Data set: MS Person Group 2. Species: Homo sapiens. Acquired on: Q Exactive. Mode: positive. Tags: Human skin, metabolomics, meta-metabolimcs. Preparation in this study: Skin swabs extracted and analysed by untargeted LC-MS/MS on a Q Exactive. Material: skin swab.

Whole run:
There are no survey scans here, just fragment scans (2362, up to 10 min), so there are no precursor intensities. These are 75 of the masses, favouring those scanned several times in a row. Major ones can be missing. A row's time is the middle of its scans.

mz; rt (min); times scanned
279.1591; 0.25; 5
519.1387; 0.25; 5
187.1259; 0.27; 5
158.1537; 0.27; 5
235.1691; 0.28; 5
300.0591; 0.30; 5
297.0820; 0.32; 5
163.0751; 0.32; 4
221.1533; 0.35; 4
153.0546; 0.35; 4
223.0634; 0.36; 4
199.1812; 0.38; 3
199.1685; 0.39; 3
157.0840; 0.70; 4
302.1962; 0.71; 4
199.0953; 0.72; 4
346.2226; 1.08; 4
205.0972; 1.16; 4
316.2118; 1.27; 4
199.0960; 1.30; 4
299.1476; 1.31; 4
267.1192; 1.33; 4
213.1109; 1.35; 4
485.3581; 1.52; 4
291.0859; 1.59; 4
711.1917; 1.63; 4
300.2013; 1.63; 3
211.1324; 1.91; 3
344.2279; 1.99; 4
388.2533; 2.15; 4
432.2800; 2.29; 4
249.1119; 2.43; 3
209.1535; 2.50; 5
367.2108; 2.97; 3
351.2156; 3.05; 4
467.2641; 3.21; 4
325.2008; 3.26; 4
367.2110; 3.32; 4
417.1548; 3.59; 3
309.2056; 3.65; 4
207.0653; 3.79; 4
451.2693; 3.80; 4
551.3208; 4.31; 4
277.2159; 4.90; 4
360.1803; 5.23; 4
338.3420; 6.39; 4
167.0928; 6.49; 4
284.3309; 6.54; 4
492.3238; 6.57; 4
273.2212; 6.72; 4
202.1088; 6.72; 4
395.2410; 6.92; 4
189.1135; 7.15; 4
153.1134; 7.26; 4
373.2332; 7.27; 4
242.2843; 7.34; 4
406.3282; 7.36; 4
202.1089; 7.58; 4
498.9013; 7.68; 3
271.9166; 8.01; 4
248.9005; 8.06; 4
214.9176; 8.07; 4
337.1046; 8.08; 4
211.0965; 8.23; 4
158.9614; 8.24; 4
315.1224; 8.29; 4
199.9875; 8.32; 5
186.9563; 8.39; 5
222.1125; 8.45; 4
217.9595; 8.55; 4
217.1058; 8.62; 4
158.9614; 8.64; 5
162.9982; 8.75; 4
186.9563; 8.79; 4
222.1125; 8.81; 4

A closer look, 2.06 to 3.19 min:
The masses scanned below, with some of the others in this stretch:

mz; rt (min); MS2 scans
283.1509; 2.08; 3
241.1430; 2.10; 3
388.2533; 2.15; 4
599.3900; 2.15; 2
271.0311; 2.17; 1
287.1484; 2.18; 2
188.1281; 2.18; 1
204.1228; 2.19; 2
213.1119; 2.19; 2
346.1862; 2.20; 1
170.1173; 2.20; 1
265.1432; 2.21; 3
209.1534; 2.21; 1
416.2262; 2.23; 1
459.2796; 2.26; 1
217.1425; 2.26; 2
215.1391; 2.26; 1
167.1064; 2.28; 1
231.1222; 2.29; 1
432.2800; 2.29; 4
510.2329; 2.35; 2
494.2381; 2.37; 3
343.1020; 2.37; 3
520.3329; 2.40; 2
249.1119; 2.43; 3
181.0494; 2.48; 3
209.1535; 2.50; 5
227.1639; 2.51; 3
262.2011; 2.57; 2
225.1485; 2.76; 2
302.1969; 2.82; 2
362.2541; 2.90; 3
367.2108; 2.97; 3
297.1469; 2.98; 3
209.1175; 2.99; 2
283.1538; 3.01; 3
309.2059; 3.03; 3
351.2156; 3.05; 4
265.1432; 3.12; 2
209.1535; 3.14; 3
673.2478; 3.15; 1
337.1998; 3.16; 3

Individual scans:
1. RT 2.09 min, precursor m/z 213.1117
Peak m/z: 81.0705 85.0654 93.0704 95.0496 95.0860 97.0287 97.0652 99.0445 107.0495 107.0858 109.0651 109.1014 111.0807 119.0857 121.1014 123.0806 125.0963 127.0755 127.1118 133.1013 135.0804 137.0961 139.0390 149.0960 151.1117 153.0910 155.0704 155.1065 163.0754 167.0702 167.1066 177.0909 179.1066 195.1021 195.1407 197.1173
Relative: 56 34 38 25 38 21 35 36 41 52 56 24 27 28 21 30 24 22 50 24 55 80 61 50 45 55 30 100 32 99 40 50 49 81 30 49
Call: Ion formula C11H17O4+; adduct and structure open. (p = 0.99).
Assigned peaks: 195.1021 = C11H15O3+ (H2O lost); 177.0909 = C11H13O2+ (2 H2O lost); 167.1066 = C10H15O2+ (CH2O2 lost); 167.0702 = C9H11O3+ (C2H6O lost); 163.0754 = C10H11O2+; 155.1065 = C9H15O2+ (C2H2O2 lost); 155.0704 = C8H11O3+ (C3H6O lost); 153.0910 = C9H13O2+ (C2H4O2 lost); 151.1117 = C10H15O+ (CH2O3 lost); 149.0960 = C10H13O+ (CH2O2 + H2O lost); 139.0390 = C7H7O3+ (C4H10O lost); 137.0961 = C9H13O+ (C2H4O3 lost); 135.0804 = C9H11O+ (C2H6O3 lost); 133.1013 = C10H13+ (CH4O4 lost); 127.1118 = C8H15O+ (C3H2O3 lost); 127.0755 = C7H11O2+ (C4H6O2 lost); 121.1014 = C9H13+ (C2H4O4 lost); 119.0857 = C9H11+ (C2H6O4 lost); 111.0807 = C7H11O+ (C4H6O3 lost); 109.1014 = C8H13+ (C3H4O4 lost); 109.0651 = C7H9O+ (C4H8O3 lost); 107.0858 = C8H11+ (C3H6O4 lost); 107.0495 = C7H7O+ (C4H10O3 lost); 99.0445 = C5H7O2+ (C6H10O2 lost); 97.0652 = C6H9O+ (C5H8O3 lost); 97.0287 = C5H5O2+ (C6H12O2 lost); 95.0860 = C7H11+ (C4H6O4 lost); 95.0496 = C6H7O+ (C5H10O3 lost); 93.0704 = C7H9+ (C4H8O4 lost); 85.0654 = C5H9O+ (C6H8O3 lost); 81.0705 = C6H9+ (C5H8O4 lost)

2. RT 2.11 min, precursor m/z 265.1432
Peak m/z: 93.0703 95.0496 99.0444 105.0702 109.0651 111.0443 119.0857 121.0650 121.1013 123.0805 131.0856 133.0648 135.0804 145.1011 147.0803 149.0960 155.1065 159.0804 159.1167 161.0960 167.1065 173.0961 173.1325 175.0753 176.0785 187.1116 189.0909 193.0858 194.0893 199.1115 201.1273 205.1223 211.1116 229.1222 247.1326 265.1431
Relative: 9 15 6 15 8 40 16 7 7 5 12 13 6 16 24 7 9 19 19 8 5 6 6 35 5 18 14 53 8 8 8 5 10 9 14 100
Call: Ion formula C15H21O4+; adduct and structure open. (p = 1.00).
Assigned peaks: 265.1431 = C15H21O4+ (precursor); 247.1326 = C15H19O3+ (H2O lost); 229.1222 = C15H17O2+ (2 H2O lost); 211.1116 = C15H15O+ (3 H2O lost); 205.1223 = C13H17O2+ (C2H4O2 lost); 201.1273 = C14H17O+ (CH2O2 + H2O lost); 199.1115 = C14H15O+; 193.0858 = C11H13O3+ (C4H8O lost); 189.0909 = C12H13O2+ (C3H8O2 lost); 187.1116 = C13H15O+ (C2H6O3 lost); 175.0753 = C11H11O2+ (C4H10O2 lost); 173.1325 = C13H17+ (C2H4O4 lost); 173.0961 = C12H13O+ (C3H8O3 lost); 167.1065 = C10H15O2+ (C5H6O2 lost); 161.0960 = C11H13O+ (C4H8O3 lost); 159.1167 = C12H15+ (C3H6O4 lost); 159.0804 = C11H11O+ (C4H10O3 lost); 155.1065 = C9H15O2+ (C6H6O2 lost); 149.0960 = C10H13O+ (C5H8O3 lost); 147.0803 = C10H11O+ (C5H10O3 lost); 145.1011 = C11H13+ (C4H8O4 lost); 135.0804 = C9H11O+ (C6H10O3 lost); 133.0648 = C9H9O+ (C6H12O3 lost); 131.0856 = C10H11+ (C5H10O4 lost); 121.1013 = C9H13+ (C6H8O4 lost); 121.0650 = C8H9O+ (C7H12O3 lost); 119.0857 = C9H11+ (C6H10O4 lost); 111.0443 = C6H7O2+ (C9H14O2 lost); 109.0651 = C7H9O+ (C8H12O3 lost); 105.0702 = C8H9+ (C7H12O4 lost); 99.0444 = C5H7O2+ (C10H14O2 lost); 95.0496 = C6H7O+ (C9H14O3 lost); 93.0703 = C7H9+ (C8H12O4 lost)

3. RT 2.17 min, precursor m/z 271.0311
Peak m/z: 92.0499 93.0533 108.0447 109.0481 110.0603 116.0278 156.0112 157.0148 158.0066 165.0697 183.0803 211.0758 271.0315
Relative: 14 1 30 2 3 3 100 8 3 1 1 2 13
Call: [M+H]+, C9H10N4O2S2, Cc1nnc(NS(=O)(=O)c2ccc(N)cc2)s1, sulfamethizole [level 2].
Assigned peaks: 271.0315 = C9H11N4O2S2+ (precursor); 156.0112 = C6H6NO2S+ from *S(=O)(=O)c1ccc(N)cc1; 116.0278 = C3H6N3S+ (C6H5NO2S lost); 108.0447 = C6H6NO+ (C3H5N3OS2 lost); 92.0499 = C6H6N+ from *c1ccc(N)cc1

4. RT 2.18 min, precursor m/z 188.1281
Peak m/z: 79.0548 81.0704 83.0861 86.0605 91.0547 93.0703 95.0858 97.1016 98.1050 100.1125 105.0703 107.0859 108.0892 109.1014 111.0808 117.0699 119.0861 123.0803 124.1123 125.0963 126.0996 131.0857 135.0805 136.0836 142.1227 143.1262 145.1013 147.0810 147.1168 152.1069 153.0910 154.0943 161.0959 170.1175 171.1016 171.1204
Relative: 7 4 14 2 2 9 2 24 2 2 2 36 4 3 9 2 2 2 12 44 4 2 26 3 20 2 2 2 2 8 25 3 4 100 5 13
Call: [M+H]+ of C9H17NO3; best candidate, uncertain: 9-amino-9-oxononanoic acid, NC(=O)CCCCCCCC(=O)O. (p = 0.52). Class: Fatty Acyls.
Assigned peaks: 171.1016 = C9H15O3+ (NH3 lost); 170.1175 = C9H16NO2+ (H2O lost); 153.0910 = C9H13O2+ (H2O + NH3 lost); 152.1069 = C9H14NO+ (2 H2O lost); 142.1227 = C8H16NO+ (CH2O2 lost); 135.0805 = C9H11O+ (2 H2O + NH3 lost); 124.1123 = C8H14N+ (CH2O2 + H2O lost); 111.0808 = C7H11O+ (C2H7NO2 lost); 107.0859 = C8H11+; 97.1016 = C7H13+ (C2H5NO3 lost); 93.0703 = C7H9+; 83.0861 = C6H11+ (C3H7NO3 lost); 81.0704 = C6H9+ (C3H9NO3 lost); 79.0548 = C6H7+
Chance of each structure for C9H17NO3 [M+H]+: 9-amino-9-oxononanoic acid, NC(=O)CCCCCCCC(=O)O: 0.52; 8-amino-7-oxononanoic acid, CC(N)C(=O)CCCCCC(=O)O: 0.07; 8-amino-2-methyl-8-oxooctanoic acid, CC(CCCCCC(N)=O)C(=O)O: 0.05; other: 0.36

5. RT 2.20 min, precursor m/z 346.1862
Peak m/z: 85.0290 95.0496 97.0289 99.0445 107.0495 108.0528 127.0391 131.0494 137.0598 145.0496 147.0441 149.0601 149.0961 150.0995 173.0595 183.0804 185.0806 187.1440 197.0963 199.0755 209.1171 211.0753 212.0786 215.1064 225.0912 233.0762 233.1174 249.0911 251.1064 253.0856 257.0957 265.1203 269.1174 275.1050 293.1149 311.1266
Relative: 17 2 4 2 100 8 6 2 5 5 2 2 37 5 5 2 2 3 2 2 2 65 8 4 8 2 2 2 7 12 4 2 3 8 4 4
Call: Likely formula C16H24O7 ([M+NH4]+, ion C16H28NO7+). (p = 0.99).
Assigned peaks: 173.0595 = C11H9O2+; 149.0961 = C10H13O+ (C6H15NO6 lost); 145.0496 = C6H9O4+; 137.0598 = C8H9O2+; 127.0391 = C6H7O3+; 107.0495 = C7H7O+; 97.0289 = C5H5O2+; 85.0290 = C4H5O2+
Chance of each structure for C16H24O7 [M+NH4]+: Rhododendrin, CC(CCc1ccc(O)cc1)OC1OC(CO)C(O)C(O)C1O: 0.46; CC(O)CCc1ccc(OC2OC(CO)C(O)C(O)C2O)cc1: 0.17; other: 0.37

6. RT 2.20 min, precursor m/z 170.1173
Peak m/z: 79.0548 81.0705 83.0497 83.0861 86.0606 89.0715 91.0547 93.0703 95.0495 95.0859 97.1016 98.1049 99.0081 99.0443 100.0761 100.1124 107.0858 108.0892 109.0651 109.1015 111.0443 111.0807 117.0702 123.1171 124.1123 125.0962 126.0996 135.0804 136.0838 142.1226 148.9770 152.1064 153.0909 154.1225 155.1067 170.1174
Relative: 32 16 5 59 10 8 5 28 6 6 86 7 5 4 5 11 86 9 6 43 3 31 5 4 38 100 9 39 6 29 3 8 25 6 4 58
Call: Appears at about the same time as scan 4, and the two masses fit one molecule, C9H17NO3, as [M+H]+ there and [M+H-H2O]+ here. So this ion is probably C9H16NO2+.
Assigned peaks: 170.1174 = C9H16NO2+ (precursor); 153.0909 = C9H13O2+ (NH3 lost); 152.1064 = C9H14NO+ (H2O lost); 142.1226 = C8H16NO+ (CO lost); 135.0804 = C9H11O+ (H2O + NH3 lost); 124.1123 = C8H14N+ (CH2O2 lost); 117.0702 = C9H9+ (2 H2O + NH3 lost); 111.0807 = C7H11O+ (C2H5NO lost); 109.1015 = C8H13+ (CH3NO2 lost); 109.0651 = C7H9O+ (C2H7NO lost); 107.0858 = C8H11+ (CH5NO2 lost); 100.1124 = C6H14N+ (C3H2O2 lost); 100.0761 = C5H10NO+ (C4H6O lost); 97.1016 = C7H13+ (C2H3NO2 lost); 95.0859 = C7H11+ (C2H5NO2 lost); 95.0495 = C6H7O+ (C3H9NO lost); 93.0703 = C7H9+ (C2H7NO2 lost); 91.0547 = C7H7+; 86.0606 = C4H8NO+ (C5H8O lost); 83.0861 = C6H11+ (C3H5NO2 lost); 83.0497 = C5H7O+ (C4H9NO lost); 81.0705 = C6H9+ (C3H7NO2 lost); 79.0548 = C6H7+ (C3H9NO2 lost)

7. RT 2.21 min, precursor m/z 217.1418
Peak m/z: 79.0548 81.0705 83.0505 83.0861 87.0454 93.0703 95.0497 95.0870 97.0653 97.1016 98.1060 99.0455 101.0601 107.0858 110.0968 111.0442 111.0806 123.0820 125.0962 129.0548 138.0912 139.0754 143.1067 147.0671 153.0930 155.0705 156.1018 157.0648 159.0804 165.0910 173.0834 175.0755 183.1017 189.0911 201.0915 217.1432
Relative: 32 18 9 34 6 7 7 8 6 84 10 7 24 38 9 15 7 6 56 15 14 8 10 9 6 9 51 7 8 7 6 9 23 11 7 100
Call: By mass alone: 156.1018 C8H14NO2+, 143.1067 C8H15O2+, 138.0912 C8H12NO+, 129.0548 C6H9O3+, 111.0806 C7H11O+, 110.0968 C7H12N+, 101.0601 C5H9O2+.

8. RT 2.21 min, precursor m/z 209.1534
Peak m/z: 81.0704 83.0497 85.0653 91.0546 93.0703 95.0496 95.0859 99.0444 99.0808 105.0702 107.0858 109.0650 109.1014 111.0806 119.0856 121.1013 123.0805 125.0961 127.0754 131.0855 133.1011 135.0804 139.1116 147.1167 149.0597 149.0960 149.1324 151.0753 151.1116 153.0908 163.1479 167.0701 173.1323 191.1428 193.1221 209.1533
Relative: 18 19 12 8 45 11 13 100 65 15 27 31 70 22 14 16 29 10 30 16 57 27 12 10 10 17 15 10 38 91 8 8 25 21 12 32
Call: Ion formula C13H21O2+; adduct and structure open. (p = 1.00).
Assigned peaks: 209.1533 = C13H21O2+ (precursor); 193.1221 = C12H17O2+ (CH4 lost); 191.1428 = C13H19O+ (H2O lost); 173.1323 = C13H17+ (2 H2O lost); 163.1479 = C12H19+ (CH2O2 lost); 153.0908 = C9H13O2+ (C4H8 lost); 151.1116 = C10H15O+ (C3H6O lost); 151.0753 = C9H11O2+ (C4H10 lost); 149.1324 = C11H17+ (C2H4O2 lost); 149.0960 = C10H13O+ (C3H8O lost); 147.1167 = C11H15+ (C2H6O2 lost); 139.1116 = C9H15O+ (C4H6O lost); 135.0804 = C9H11O+ (C4H10O lost); 133.1011 = C10H13+ (C3H8O2 lost); 131.0855 = C10H11+; 127.0754 = C7H11O2+ (C6H10 lost); 121.1013 = C9H13+ (C4H8O2 lost); 119.0856 = C9H11+ (C4H10O2 lost); 111.0806 = C7H11O+ (C6H10O lost); 109.1014 = C8H13+ (C5H8O2 lost); 109.0650 = C7H9O+ (C6H12O lost); 107.0858 = C8H11+ (C5H10O2 lost); 105.0702 = C8H9+ (C5H12O2 lost); 99.0808 = C6H11O+ (C7H10O lost); 99.0444 = C5H7O2+ (C8H14 lost); 95.0859 = C7H11+ (C6H10O2 lost); 95.0496 = C6H7O+ (C7H14O lost); 93.0703 = C7H9+ (C6H12O2 lost); 91.0546 = C7H7+ (C6H14O2 lost); 85.0653 = C5H9O+ (C8H12O lost); 83.0497 = C5H7O+ (C8H14O lost); 81.0704 = C6H9+ (C7H12O2 lost)

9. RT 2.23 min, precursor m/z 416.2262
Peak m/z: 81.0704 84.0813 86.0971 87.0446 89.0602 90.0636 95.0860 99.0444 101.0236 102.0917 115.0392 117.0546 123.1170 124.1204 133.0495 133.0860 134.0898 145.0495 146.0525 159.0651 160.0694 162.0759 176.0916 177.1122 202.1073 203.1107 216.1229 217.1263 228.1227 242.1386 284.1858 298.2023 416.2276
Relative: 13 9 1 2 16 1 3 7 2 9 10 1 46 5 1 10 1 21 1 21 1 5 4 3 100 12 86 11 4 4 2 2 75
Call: Likely formula C20H33NO8 ([M+H]+, ion C20H34NO8+). (p = 0.96).
Assigned peaks: 416.2276 = C20H34NO8+ (precursor); 228.1227 = C11H18NO4+ (C9H16O4 lost); 216.1229 = C10H18NO4+; 202.1073 = C9H16NO4+; 162.0759 = C6H12NO4+; 159.0651 = C7H11O4+; 145.0495 = C6H9O4+; 133.0860 = C6H13O3+; 123.1170 = C9H15+; 115.0392 = C5H7O3+; 102.0917 = C5H12NO+; 99.0444 = C5H7O2+; 89.0602 = C4H9O2+; 84.0813 = C5H10N+; 81.0704 = C6H9+

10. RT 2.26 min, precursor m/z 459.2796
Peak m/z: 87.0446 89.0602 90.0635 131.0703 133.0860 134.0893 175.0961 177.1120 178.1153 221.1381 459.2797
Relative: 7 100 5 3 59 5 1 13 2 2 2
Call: Level 3: C20H42O11 | [M+H]+ | decaethylene glycol or isomer | OCCOCCOCCOCCOCCOCCOCCOCCOCCOCCO.
Assigned peaks: 459.2797 = C20H43O11+ (precursor); 221.1381 = C10H21O5+; 177.1120 = C8H17O4+; 175.0961 = C8H15O4+; 133.0860 = C6H13O3+; 131.0703 = C6H11O3+; 89.0602 = C4H9O2+; 87.0446 = C4H7O2+

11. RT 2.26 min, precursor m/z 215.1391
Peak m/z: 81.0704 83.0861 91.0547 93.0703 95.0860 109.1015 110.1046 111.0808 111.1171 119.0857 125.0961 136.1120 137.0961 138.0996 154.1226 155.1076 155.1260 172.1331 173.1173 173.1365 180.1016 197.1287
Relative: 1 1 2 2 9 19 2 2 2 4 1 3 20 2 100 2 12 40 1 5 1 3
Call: Likely formula C10H18N2O3 ([M+H]+, ion C10H19N2O3+). (p = 0.95).
Assigned peaks: 172.1331 = C9H18NO2+ (HNCO lost); 154.1226 = C9H16NO+ (CH3NO2 lost); 137.0961 = C9H13O+ (CH6N2O2 lost); 119.0857 = C9H11+; 109.1015 = C8H13+ (C2H6N2O3 lost); 95.0860 = C7H11+ (C3H8N2O3 lost)
Chance of each structure for C10H18N2O3 [M+H]+: Dethiobiotin, CC1NC(=O)NC1CCCCCC(=O)O: 0.39; 2-[1-[(carbamoylamino)methyl]cyclohexyl]acetic acid, NC(=O)NCC1(CC(=O)O)CCCCC1: 0.04; other: 0.57

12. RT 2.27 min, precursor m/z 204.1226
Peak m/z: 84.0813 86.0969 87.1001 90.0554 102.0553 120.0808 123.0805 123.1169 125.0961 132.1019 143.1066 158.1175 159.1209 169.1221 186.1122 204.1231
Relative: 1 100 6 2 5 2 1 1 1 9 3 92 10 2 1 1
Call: Ion formula C9H18NO4+; adduct and structure open. (p = 1.00). Class: Carboxylic acids and derivatives.
Assigned peaks: 204.1231 = C9H18NO4+ (precursor); 158.1175 = C8H16NO2+ (CH2O2 lost); 132.1019 = C6H14NO2+ (C3H4O2 lost); 102.0553 = C4H8NO2+ (C5H10O2 lost); 86.0969 = C5H12N+ (C4H6O4 lost)

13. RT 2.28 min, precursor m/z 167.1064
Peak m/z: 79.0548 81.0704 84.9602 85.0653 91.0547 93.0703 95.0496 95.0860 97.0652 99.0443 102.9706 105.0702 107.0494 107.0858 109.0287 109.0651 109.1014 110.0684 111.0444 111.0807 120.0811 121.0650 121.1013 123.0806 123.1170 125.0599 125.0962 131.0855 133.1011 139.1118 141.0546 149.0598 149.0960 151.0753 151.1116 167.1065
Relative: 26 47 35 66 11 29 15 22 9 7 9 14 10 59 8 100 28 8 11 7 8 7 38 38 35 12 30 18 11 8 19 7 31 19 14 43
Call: Ion formula C10H15O2+; adduct and structure open. (p = 1.00).
Assigned peaks: 167.1065 = C10H15O2+ (precursor); 151.0753 = C9H11O2+ (CH4 lost); 149.0960 = C10H13O+ (H2O lost); 139.1118 = C9H15O+ (CO lost); 131.0855 = C10H11+ (2 H2O lost); 125.0599 = C7H9O2+ (C3H6 lost); 123.1170 = C9H15+ (CO2 lost); 121.1013 = C9H13+ (CH2O2 lost); 121.0650 = C8H9O+ (C2H6O lost); 111.0807 = C7H11O+ (C3H4O lost); 111.0444 = C6H7O2+ (C4H8 lost); 109.1014 = C8H13+ (C2H2O2 lost); 109.0651 = C7H9O+ (C3H6O lost); 109.0287 = C6H5O2+ (C4H10 lost); 107.0858 = C8H11+ (C2H4O2 lost); 107.0494 = C7H7O+ (C3H8O lost); 105.0702 = C8H9+ (C2H6O2 lost); 99.0443 = C5H7O2+ (C5H8 lost); 97.0652 = C6H9O+ (C4H6O lost); 95.0860 = C7H11+ (C3H4O2 lost); 95.0496 = C6H7O+ (C4H8O lost); 93.0703 = C7H9+ (C3H6O2 lost); 91.0547 = C7H7+ (C3H8O2 lost); 85.0653 = C5H9O+ (C5H6O lost); 81.0704 = C6H9+ (C4H6O2 lost); 79.0548 = C6H7+ (C4H8O2 lost)

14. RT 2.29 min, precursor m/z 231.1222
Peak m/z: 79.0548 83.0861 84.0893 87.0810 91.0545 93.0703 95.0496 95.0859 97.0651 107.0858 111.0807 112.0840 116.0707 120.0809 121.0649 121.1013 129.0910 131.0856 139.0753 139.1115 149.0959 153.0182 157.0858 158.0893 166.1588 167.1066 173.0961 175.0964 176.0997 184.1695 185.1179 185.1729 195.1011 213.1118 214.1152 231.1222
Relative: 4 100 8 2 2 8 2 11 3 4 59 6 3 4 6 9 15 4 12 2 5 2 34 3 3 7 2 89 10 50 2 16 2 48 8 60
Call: Likely formula C11H18O5 ([M+H]+, ion C11H19O5+). (p = 0.81).
Assigned peaks: 231.1222 = C11H19O5+ (precursor); 213.1118 = C11H17O4+ (H2O lost); 175.0964 = C8H15O4+ (C3H4O lost); 167.1066 = C10H15O2+ (CH2O2 + H2O lost); 157.0858 = C8H13O3+ (C3H6O2 lost); 149.0959 = C10H13O+; 139.0753 = C8H11O2+ (C3H8O3 lost); 129.0910 = C7H13O2+ (C4H6O3 lost); 121.1013 = C9H13+ (C2H6O5 lost); 121.0649 = C8H9O+; 111.0807 = C7H11O+ (C4H8O4 lost); 95.0859 = C7H11+ (C4H8O5 lost); 93.0703 = C7H9+ (C4H10O5 lost); 83.0861 = C6H11+ (C5H8O5 lost); 79.0548 = C6H7+ (C5H12O5 lost)
Chance of each structure for C11H18O5 [M+H]+: 8-(oxiran-2-ylmethoxy)-8-oxooctanoic acid, O=C(O)CCCCCCC(=O)OCC1CO1: 0.23; other: 0.77

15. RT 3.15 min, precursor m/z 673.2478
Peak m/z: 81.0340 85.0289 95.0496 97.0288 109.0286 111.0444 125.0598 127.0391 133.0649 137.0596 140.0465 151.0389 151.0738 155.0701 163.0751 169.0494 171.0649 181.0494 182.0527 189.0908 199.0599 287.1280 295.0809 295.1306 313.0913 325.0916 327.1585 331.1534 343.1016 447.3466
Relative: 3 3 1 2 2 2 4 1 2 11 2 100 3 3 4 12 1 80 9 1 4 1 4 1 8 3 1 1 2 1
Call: Ion formula C34H41O14+; adduct and structure open. (p = 0.97).
Assigned peaks: 313.0913 = C14H17O8+; 181.0494 = C9H9O4+; 169.0494 = C8H9O4+; 163.0751 = C10H11O2+; 151.0389 = C8H7O3+; 137.0596 = C8H9O2+

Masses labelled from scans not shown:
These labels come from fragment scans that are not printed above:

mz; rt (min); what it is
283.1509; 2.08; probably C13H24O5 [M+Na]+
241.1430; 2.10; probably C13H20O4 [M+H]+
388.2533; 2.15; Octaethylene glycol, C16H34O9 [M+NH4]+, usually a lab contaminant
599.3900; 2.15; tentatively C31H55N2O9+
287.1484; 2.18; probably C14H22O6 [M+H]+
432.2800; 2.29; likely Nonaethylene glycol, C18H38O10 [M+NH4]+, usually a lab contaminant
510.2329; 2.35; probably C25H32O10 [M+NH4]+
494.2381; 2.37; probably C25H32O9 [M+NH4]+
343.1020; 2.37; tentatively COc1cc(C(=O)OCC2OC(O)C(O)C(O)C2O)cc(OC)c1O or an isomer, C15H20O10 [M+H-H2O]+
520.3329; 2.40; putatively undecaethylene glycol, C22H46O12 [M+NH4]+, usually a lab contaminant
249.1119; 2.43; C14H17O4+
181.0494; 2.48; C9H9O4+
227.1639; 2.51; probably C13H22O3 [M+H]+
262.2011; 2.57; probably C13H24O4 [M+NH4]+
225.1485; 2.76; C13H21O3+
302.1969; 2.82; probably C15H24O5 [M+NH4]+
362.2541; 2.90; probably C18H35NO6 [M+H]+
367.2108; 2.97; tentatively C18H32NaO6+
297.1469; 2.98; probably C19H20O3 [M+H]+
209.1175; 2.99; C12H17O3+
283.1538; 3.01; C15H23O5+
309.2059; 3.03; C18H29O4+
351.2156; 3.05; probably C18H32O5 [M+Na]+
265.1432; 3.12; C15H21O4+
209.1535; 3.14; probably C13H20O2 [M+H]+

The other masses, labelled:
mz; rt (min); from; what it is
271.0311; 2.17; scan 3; putatively sulfamethizole, C9H10N4O2S2 [M+H]+, often an added standard
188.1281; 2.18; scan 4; tentatively 9-amino-9-oxononanoic acid, C9H17NO3 [M+H]+
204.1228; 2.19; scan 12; C9H18NO4+
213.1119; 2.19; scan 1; C11H17O4+
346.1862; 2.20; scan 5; probably C16H24O7 [M+NH4]+
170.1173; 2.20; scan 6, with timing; probably [M+H-H2O]+ of the molecule that gives 188.1281 (tentatively 9-amino-9-oxononanoic acid)
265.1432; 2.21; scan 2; C15H21O4+
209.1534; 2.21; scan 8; C13H21O2+
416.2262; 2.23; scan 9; probably C20H33NO8 [M+H]+
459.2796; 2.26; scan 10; tentatively decaethylene glycol or an isomer, C20H42O11 [M+H]+, usually a lab contaminant
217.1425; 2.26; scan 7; not assigned
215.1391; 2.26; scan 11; probably C10H18N2O3 [M+H]+
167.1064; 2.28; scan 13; C10H15O2+
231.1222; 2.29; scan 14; probably C11H18O5 [M+H]+
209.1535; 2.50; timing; probably [M+H-H2O]+ of the molecule that gives 227.1639 (C13H22O3)
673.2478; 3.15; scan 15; C34H41O14+
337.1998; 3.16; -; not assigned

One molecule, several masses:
- At 2.18 min, 2 masses probably come from one molecule, tentatively 9-amino-9-oxononanoic acid (C9H17NO3): 188.1281 [M+H]+ and 170.1173 [M+H-H2O]+.
- At 2.51 min, 2 masses probably come from one molecule, C13H22O3: 227.1639 [M+H]+ and 209.1535 [M+H-H2O]+.